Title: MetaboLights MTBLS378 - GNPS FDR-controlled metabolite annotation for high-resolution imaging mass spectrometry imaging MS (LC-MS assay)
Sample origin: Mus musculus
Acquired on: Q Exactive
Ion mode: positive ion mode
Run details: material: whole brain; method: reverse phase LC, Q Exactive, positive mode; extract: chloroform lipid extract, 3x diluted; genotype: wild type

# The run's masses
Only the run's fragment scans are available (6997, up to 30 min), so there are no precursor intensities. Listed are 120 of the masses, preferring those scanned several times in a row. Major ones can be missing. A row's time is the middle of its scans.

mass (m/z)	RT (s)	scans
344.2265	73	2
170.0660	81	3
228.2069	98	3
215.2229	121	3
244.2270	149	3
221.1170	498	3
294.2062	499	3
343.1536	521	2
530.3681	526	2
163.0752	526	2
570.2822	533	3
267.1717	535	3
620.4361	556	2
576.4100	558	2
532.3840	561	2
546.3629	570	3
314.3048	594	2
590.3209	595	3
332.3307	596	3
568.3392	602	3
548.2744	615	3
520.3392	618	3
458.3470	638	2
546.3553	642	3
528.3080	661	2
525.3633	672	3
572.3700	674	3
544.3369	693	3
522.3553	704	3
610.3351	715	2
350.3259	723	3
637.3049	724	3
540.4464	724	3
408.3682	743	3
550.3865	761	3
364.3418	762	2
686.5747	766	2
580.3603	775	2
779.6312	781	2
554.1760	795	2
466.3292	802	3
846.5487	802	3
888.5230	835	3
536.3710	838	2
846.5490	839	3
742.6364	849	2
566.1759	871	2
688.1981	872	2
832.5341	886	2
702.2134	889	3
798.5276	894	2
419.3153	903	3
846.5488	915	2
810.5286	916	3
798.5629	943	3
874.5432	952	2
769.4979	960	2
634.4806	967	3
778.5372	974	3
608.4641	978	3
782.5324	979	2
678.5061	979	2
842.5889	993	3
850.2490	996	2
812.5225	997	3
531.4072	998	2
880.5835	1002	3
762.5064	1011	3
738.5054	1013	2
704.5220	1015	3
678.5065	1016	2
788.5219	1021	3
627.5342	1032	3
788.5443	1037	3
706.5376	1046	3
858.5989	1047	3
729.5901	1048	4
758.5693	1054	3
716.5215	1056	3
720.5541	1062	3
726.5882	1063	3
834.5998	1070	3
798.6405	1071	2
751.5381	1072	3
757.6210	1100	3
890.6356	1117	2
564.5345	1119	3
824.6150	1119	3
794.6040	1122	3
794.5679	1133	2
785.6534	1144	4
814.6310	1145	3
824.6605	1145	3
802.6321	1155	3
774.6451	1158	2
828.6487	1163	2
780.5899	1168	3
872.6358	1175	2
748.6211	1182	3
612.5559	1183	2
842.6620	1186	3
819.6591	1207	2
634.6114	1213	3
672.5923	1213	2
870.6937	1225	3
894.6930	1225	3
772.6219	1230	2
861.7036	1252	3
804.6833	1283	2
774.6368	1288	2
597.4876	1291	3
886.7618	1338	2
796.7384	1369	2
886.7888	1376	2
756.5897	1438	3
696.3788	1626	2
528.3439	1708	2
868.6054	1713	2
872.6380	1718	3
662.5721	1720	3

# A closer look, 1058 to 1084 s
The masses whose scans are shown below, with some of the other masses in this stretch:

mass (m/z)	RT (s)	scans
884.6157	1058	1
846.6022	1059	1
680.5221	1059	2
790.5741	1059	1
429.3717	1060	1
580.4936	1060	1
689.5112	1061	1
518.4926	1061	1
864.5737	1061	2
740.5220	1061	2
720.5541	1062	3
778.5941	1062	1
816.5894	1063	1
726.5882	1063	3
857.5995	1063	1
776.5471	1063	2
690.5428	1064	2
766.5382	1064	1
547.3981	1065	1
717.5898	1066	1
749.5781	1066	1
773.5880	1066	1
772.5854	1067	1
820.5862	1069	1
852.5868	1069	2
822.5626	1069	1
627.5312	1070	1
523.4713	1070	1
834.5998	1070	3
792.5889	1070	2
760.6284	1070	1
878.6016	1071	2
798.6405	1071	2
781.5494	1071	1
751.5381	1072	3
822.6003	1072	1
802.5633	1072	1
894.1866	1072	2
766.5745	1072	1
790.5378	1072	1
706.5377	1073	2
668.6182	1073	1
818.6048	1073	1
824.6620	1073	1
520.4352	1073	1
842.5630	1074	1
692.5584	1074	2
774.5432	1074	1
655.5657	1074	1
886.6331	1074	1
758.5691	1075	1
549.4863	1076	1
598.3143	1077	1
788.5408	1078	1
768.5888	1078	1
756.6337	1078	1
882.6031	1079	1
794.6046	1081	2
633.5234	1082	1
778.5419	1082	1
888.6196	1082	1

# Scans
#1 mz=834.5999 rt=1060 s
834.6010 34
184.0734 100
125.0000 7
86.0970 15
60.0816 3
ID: [M+H]+ of PC 40:6, C48H84NO8P (rule-based lipid annotation). Only the total of carbons and double bonds is known.
Assigned peaks:
- m/z 86.0970 C5H12N+
- m/z 125.0000 C2H6O4P+
- m/z 834.6010 precursor

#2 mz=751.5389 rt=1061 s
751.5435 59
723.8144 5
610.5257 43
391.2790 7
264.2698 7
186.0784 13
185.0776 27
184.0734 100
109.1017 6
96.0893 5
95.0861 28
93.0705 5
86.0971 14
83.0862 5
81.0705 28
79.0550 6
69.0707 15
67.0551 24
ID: Tentative composition C42H76N2O7P+. A better scan would help confirm this.
Assigned peaks:
- m/z 67.0551 C5H7+
- m/z 69.0707 C5H9+
- m/z 79.0550 C6H7+
- m/z 81.0705 C6H9+
- m/z 83.0862 C6H11+
- m/z 86.0971 C5H12N+
- m/z 93.0705 C7H9+
- m/z 95.0861 C7H11+
- m/z 109.1017 C8H13+
- m/z 264.2698 C18H34N+
- m/z 751.5435 precursor

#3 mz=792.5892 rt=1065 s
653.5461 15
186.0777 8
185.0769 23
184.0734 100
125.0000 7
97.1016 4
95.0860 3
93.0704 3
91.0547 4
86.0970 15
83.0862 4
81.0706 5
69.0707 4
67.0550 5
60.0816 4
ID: Lipid: PC O-38:6 (C46H82NO7P, [M+H]+).
Assigned peaks:
- m/z 67.0550 C5H7+
- m/z 69.0707 C5H9+
- m/z 81.0706 C6H9+
- m/z 83.0862 C6H11+
- m/z 86.0970 C5H12N+
- m/z 125.0000 C2H6O4P+

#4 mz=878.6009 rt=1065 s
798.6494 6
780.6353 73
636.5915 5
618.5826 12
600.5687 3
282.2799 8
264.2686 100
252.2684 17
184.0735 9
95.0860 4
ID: A weak lead: SHexCer 40:2;O3, C46H87NO12S, [M+H]+.
Assigned peaks:
- m/z 95.0860 C7H11+
- m/z 264.2686 C18H34N+
- m/z 282.2799 C18H36NO+
- m/z 618.5826 C40H76NO3+
- m/z 798.6494 C46H88NO9+

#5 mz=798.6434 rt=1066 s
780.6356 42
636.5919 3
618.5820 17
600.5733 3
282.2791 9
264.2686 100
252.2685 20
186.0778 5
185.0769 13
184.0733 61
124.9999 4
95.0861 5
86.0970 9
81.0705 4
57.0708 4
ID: Neutral losses: H2O to 780.6356, C6H12O6 to 618.5820. Small ions: 95.0861 C7H11+, 86.0970 C5H12N+.

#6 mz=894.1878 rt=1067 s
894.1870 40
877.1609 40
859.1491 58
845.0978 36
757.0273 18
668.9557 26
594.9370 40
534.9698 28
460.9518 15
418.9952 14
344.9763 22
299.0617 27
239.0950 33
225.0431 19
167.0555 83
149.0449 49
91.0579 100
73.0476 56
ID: Likely siloxane background ion.

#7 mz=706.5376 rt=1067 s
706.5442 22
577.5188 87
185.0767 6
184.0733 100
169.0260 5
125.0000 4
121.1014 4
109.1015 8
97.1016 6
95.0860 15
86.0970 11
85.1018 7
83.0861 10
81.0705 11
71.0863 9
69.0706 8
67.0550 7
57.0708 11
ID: Tentative composition C38H77NO8P+.
Assigned peaks:
- m/z 57.0708 C4H9+
- m/z 67.0550 C5H7+
- m/z 69.0706 C5H9+
- m/z 71.0863 C5H11+
- m/z 81.0705 C6H9+
- m/z 83.0861 C6H11+
- m/z 85.1018 C6H13+
- m/z 95.0860 C7H11+
- m/z 97.1016 C7H13+
- m/z 109.1015 C8H13+
- m/z 121.1014 C9H13+
- m/z 125.0000 C2H6O4P+
- m/z 169.0260 C4H10O5P+
- m/z 706.5442 precursor

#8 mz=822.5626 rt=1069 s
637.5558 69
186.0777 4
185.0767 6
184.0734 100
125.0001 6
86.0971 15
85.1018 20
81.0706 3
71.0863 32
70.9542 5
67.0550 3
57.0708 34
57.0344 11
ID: Likely formula C46H80NO9P ([M+H]+, ion C46H81NO9P+).
Assigned peaks:
- m/z 57.0344 C3H5O+
- m/z 57.0708 C4H9+
- m/z 71.0863 C5H11+
- m/z 85.1018 C6H13+
- m/z 86.0971 C5H12N+
- m/z 125.0001 C2H6O4P+

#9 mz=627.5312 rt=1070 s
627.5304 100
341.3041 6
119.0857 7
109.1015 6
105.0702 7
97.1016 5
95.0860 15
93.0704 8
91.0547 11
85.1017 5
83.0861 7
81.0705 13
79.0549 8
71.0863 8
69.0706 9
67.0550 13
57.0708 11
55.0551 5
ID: Tentative formulas, best first: C36H71N2O6+ 0.57. Assuming C36H71N2O6+: assigned ions: 119.0857 C9H11+, 109.1015 C8H13+, 105.0702 C8H9+, 97.1016 C7H13+, 95.0860 C7H11+, 93.0704 C7H9+, 91.0547 C7H7+, 85.1017 C6H13+, 83.0861 C6H11+, 81.0705 C6H9+, 79.0549 C6H7+, 71.0863 C5H11+, 69.0706 C5H9+, 67.0550 C5H7+, 57.0708 C4H9+, 55.0551 C4H7+.

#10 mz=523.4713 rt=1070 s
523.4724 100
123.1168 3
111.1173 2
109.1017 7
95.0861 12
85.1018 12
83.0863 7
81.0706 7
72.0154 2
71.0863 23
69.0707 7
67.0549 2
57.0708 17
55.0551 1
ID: The ion is C33H63O4+. Likely class: Glycerolipids.
Assigned peaks:
- m/z 55.0551 C4H7+
- m/z 57.0708 C4H9+
- m/z 67.0549 C5H7+
- m/z 69.0707 C5H9+
- m/z 71.0863 C5H11+
- m/z 81.0706 C6H9+
- m/z 83.0863 C6H11+
- m/z 85.1018 C6H13+
- m/z 95.0861 C7H11+
- m/z 109.1017 C8H13+
- m/z 111.1173 C8H15+
- m/z 123.1168 C9H15+
- m/z 523.4724 precursor

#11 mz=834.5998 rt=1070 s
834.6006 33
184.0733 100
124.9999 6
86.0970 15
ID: [M+H]+ of PC 40:6, C48H84NO8P (rule-based lipid annotation). Only the total of carbons and double bonds is known.
Assigned peaks:
- m/z 86.0970 C5H12N+
- m/z 124.9999 C2H6O4P+
- m/z 834.6006 precursor

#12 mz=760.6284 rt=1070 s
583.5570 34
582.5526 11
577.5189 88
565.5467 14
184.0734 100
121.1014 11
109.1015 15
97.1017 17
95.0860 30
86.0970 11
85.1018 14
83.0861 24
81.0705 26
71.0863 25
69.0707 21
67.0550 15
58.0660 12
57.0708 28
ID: Small ions: 121.1014 C9H13+, 109.1015 C8H13+, 97.1017 C7H13+, 95.0860 C7H11+, 86.0970 C5H12N+, 85.1018 C6H13+, 83.0861 C6H11+, 81.0705 C6H9+, 71.0863 C5H11+, 69.0707 C5H9+, 67.0550 C5H7+, 58.0660 C3H8N+, 57.0708 C4H9+.

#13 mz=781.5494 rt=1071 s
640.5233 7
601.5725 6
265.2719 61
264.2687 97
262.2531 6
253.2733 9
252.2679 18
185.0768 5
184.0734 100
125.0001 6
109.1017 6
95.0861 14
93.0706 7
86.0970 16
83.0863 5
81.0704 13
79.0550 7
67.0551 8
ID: Tentative composition C43H78N2O8P+. Another ion of the same compound would help confirm this.
Assigned peaks:
- m/z 67.0551 C5H7+
- m/z 79.0550 C6H7+
- m/z 81.0704 C6H9+
- m/z 83.0863 C6H11+
- m/z 86.0970 C5H12N+
- m/z 93.0706 C7H9+
- m/z 95.0861 C7H11+
- m/z 109.1017 C8H13+
- m/z 125.0001 C2H6O4P+
- m/z 262.2531 C18H32N+
- m/z 264.2687 C18H34N+

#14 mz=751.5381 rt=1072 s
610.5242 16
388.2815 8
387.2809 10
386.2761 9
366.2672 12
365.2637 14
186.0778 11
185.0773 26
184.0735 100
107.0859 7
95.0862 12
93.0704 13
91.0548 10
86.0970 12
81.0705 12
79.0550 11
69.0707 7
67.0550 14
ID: Tentative composition C42H76N2O7P+. A better scan would help confirm this.
Assigned peaks:
- m/z 67.0550 C5H7+
- m/z 69.0707 C5H9+
- m/z 79.0550 C6H7+
- m/z 81.0705 C6H9+
- m/z 86.0970 C5H12N+
- m/z 91.0548 C7H7+
- m/z 93.0704 C7H9+
- m/z 95.0862 C7H11+
- m/z 107.0859 C8H11+
- m/z 387.2809 C27H35N2+
- m/z 610.5242 C40H68NO3+

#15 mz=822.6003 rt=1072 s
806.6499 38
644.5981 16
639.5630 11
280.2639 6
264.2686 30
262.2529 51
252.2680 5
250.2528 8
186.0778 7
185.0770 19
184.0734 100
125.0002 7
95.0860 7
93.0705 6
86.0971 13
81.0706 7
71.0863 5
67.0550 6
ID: The ion is C47H85NO8P+. Likely class: Glycerophospholipids.
Assigned peaks:
- m/z 67.0550 C5H7+
- m/z 71.0863 C5H11+
- m/z 81.0706 C6H9+
- m/z 86.0971 C5H12N+
- m/z 93.0705 C7H9+
- m/z 95.0860 C7H11+
- m/z 125.0002 C2H6O4P+
- m/z 262.2529 C18H32N+
- m/z 264.2686 C18H34N+
- m/z 280.2639 C18H34NO+

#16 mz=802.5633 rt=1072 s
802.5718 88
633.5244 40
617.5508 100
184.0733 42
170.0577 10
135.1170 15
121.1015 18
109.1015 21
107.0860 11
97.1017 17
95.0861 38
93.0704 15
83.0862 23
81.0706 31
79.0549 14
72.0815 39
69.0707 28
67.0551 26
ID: Small ions: 135.1170 C10H15+, 121.1015 C9H13+, 109.1015 C8H13+, 107.0860 C8H11+, 97.1017 C7H13+, 95.0861 C7H11+, 93.0704 C7H9+, 83.0862 C6H11+, 81.0706 C6H9+, 79.0549 C6H7+, 72.0815 C4H10N+, 69.0707 C5H9+, 67.0551 C5H7+.

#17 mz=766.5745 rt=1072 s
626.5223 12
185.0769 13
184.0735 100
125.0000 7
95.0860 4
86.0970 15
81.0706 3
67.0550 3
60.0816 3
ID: ether phosphatidylcholine; PC O-36:5; C44H80NO7P; [M+H]+. Sum composition; the individual chains are not resolved.
Assigned peaks:
- m/z 86.0970 C5H12N+
- m/z 125.0000 C2H6O4P+

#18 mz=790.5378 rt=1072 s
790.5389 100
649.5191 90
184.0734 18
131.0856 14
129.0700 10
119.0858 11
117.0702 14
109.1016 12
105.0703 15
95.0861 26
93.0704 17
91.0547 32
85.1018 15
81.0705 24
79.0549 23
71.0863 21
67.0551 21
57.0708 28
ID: The ion is C45H77NO8P+. Likely class: Glycerophospholipids.
Assigned peaks:
- m/z 57.0708 C4H9+
- m/z 67.0551 C5H7+
- m/z 71.0863 C5H11+
- m/z 79.0549 C6H7+
- m/z 81.0705 C6H9+
- m/z 85.1018 C6H13+
- m/z 91.0547 C7H7+
- m/z 93.0704 C7H9+
- m/z 95.0861 C7H11+
- m/z 105.0703 C8H9+
- m/z 109.1016 C8H13+
- m/z 117.0702 C9H9+
- m/z 119.0858 C9H11+
- m/z 129.0700 C10H9+
- m/z 131.0856 C10H11+
- m/z 790.5389 precursor

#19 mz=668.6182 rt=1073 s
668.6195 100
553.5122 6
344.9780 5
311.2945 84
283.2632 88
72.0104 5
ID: Tentative composition C41H82NO5+.
Assigned peaks:
- m/z 283.2632 C18H35O2+
- m/z 311.2945 C20H39O2+
- m/z 668.6195 precursor

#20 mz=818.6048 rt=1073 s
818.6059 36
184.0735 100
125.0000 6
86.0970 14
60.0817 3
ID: ether phosphatidylcholine; PC O-40:7; C48H84NO7P; [M+H]+.
Assigned peaks:
- m/z 86.0970 C5H12N+
- m/z 125.0000 C2H6O4P+
- m/z 818.6059 precursor

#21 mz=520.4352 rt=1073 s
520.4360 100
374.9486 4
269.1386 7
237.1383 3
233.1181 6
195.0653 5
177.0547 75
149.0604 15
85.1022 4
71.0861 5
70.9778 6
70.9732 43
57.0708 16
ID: Likely formula C32H54O4 ([M+NH4]+, ion C32H58NO4+).
Assigned peaks:
- m/z 57.0708 C4H9+
- m/z 71.0861 C5H11+
- m/z 85.1022 C6H13+
- m/z 149.0604 C9H9O2+
- m/z 177.0547 C10H9O3+
- m/z 195.0653 C10H11O4+
- m/z 233.1181 C14H17O3+
- m/z 520.4360 precursor

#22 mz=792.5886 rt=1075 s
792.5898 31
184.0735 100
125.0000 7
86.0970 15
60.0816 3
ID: [M+H]+ of PC O-38:6, C46H82NO7P (rule-based lipid annotation).
Assigned peaks:
- m/z 86.0970 C5H12N+
- m/z 125.0000 C2H6O4P+
- m/z 792.5898 precursor

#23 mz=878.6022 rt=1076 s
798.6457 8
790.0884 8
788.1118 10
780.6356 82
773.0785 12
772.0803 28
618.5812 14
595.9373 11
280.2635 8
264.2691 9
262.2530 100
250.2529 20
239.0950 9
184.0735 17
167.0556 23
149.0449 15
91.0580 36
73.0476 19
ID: Probably SHexCer 40:2;O3, C46H87NO12S, as [M+H]+.
Assigned peaks:
- m/z 91.0580 C4H11S+
- m/z 149.0449 C5H9O5+
- m/z 167.0556 C5H11O6+
- m/z 250.2529 C17H32N+
- m/z 262.2530 C18H32N+
- m/z 264.2691 C18H34N+
- m/z 280.2635 C18H34NO+
- m/z 798.6457 C46H88NO9+

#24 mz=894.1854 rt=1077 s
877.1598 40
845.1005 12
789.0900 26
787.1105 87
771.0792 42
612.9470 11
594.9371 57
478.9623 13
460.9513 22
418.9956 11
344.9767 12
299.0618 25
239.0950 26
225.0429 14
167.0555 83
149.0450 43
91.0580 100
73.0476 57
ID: Likely siloxane background ion.

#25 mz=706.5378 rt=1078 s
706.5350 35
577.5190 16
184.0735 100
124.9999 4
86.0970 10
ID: phosphatidylcholine; PC 30:0; C38H76NO8P; [M+H]+.
Assigned peaks:
- m/z 86.0970 C5H12N+
- m/z 124.9999 C2H6O4P+
- m/z 577.5190 C37H69O4+
- m/z 706.5350 precursor

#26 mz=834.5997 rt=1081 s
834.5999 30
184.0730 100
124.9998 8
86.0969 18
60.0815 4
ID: [M+H]+ of PC 40:6, C48H84NO8P (rule-based lipid annotation).
Assigned peaks:
- m/z 86.0969 C5H12N+
- m/z 124.9998 C2H6O4P+
- m/z 834.5999 precursor

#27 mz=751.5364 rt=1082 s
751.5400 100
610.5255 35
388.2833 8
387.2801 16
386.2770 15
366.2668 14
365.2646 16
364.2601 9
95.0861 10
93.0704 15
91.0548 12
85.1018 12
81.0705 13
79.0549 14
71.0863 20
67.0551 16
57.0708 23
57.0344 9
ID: Small ions: 95.0861 C7H11+, 93.0704 C7H9+, 91.0548 C7H7+, 85.1018 C6H13+, 81.0705 C6H9+, 79.0549 C6H7+, 71.0863 C5H11+, 67.0551 C5H7+, 57.0708 C4H9+, 57.0344 C3H5O+.

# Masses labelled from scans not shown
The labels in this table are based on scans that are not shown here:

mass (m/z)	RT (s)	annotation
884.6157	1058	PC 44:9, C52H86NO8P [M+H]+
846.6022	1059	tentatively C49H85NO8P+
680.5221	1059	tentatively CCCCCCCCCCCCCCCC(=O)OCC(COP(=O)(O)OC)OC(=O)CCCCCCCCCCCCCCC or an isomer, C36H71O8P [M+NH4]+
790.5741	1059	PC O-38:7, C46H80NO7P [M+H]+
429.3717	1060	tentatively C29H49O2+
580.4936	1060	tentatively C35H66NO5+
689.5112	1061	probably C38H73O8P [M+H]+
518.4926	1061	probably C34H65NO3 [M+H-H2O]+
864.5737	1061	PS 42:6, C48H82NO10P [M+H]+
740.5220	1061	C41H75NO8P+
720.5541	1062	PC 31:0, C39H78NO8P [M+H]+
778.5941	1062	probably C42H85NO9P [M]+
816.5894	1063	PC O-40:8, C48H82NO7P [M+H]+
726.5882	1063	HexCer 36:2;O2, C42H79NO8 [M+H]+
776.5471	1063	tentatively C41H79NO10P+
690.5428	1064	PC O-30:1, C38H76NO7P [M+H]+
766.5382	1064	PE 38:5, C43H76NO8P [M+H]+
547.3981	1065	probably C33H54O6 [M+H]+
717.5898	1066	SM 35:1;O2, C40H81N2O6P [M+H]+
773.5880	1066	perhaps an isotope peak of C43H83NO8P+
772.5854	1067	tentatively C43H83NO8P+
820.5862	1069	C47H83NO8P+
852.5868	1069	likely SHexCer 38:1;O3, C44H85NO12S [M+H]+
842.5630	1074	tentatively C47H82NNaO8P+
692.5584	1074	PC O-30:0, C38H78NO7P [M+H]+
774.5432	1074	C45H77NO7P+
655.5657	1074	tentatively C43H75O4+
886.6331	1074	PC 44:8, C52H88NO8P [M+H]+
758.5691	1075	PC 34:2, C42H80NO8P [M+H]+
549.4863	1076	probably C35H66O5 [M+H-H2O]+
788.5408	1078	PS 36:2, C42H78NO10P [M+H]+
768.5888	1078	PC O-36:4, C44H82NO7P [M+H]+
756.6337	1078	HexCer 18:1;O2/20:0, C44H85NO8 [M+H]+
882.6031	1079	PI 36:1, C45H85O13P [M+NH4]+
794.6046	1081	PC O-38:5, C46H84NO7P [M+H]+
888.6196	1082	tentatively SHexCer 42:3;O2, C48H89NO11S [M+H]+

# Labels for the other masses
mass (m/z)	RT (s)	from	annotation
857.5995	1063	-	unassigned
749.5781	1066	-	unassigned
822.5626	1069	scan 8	probably C46H80NO9P [M+H]+
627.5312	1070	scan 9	unassigned
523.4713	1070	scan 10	C33H63O4+
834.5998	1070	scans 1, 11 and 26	PC 40:6, C48H84NO8P [M+H]+
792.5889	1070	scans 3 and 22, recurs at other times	PC O-38:6, C46H82NO7P [M+H]+ (perhaps background, or a peak's tail)
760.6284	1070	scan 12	unassigned
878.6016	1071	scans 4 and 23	likely SHexCer 40:2;O3, C46H87NO12S [M+H]+
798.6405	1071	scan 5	unassigned
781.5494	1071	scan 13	tentatively C43H78N2O8P+
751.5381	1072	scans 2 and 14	tentatively C42H76N2O7P+
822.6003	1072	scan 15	C47H85NO8P+
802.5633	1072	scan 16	unassigned
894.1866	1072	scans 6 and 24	probably a siloxane background ion
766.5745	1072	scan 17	PC O-36:5, C44H80NO7P [M+H]+
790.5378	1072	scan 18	C45H77NO8P+
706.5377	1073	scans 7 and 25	PC 30:0, C38H76NO8P [M+H]+
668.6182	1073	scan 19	tentatively C41H82NO5+
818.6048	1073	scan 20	PC O-40:7, C48H84NO7P [M+H]+
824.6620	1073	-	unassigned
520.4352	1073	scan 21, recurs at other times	probably C32H54O4 [M+NH4]+ (perhaps background, or a peak's tail)
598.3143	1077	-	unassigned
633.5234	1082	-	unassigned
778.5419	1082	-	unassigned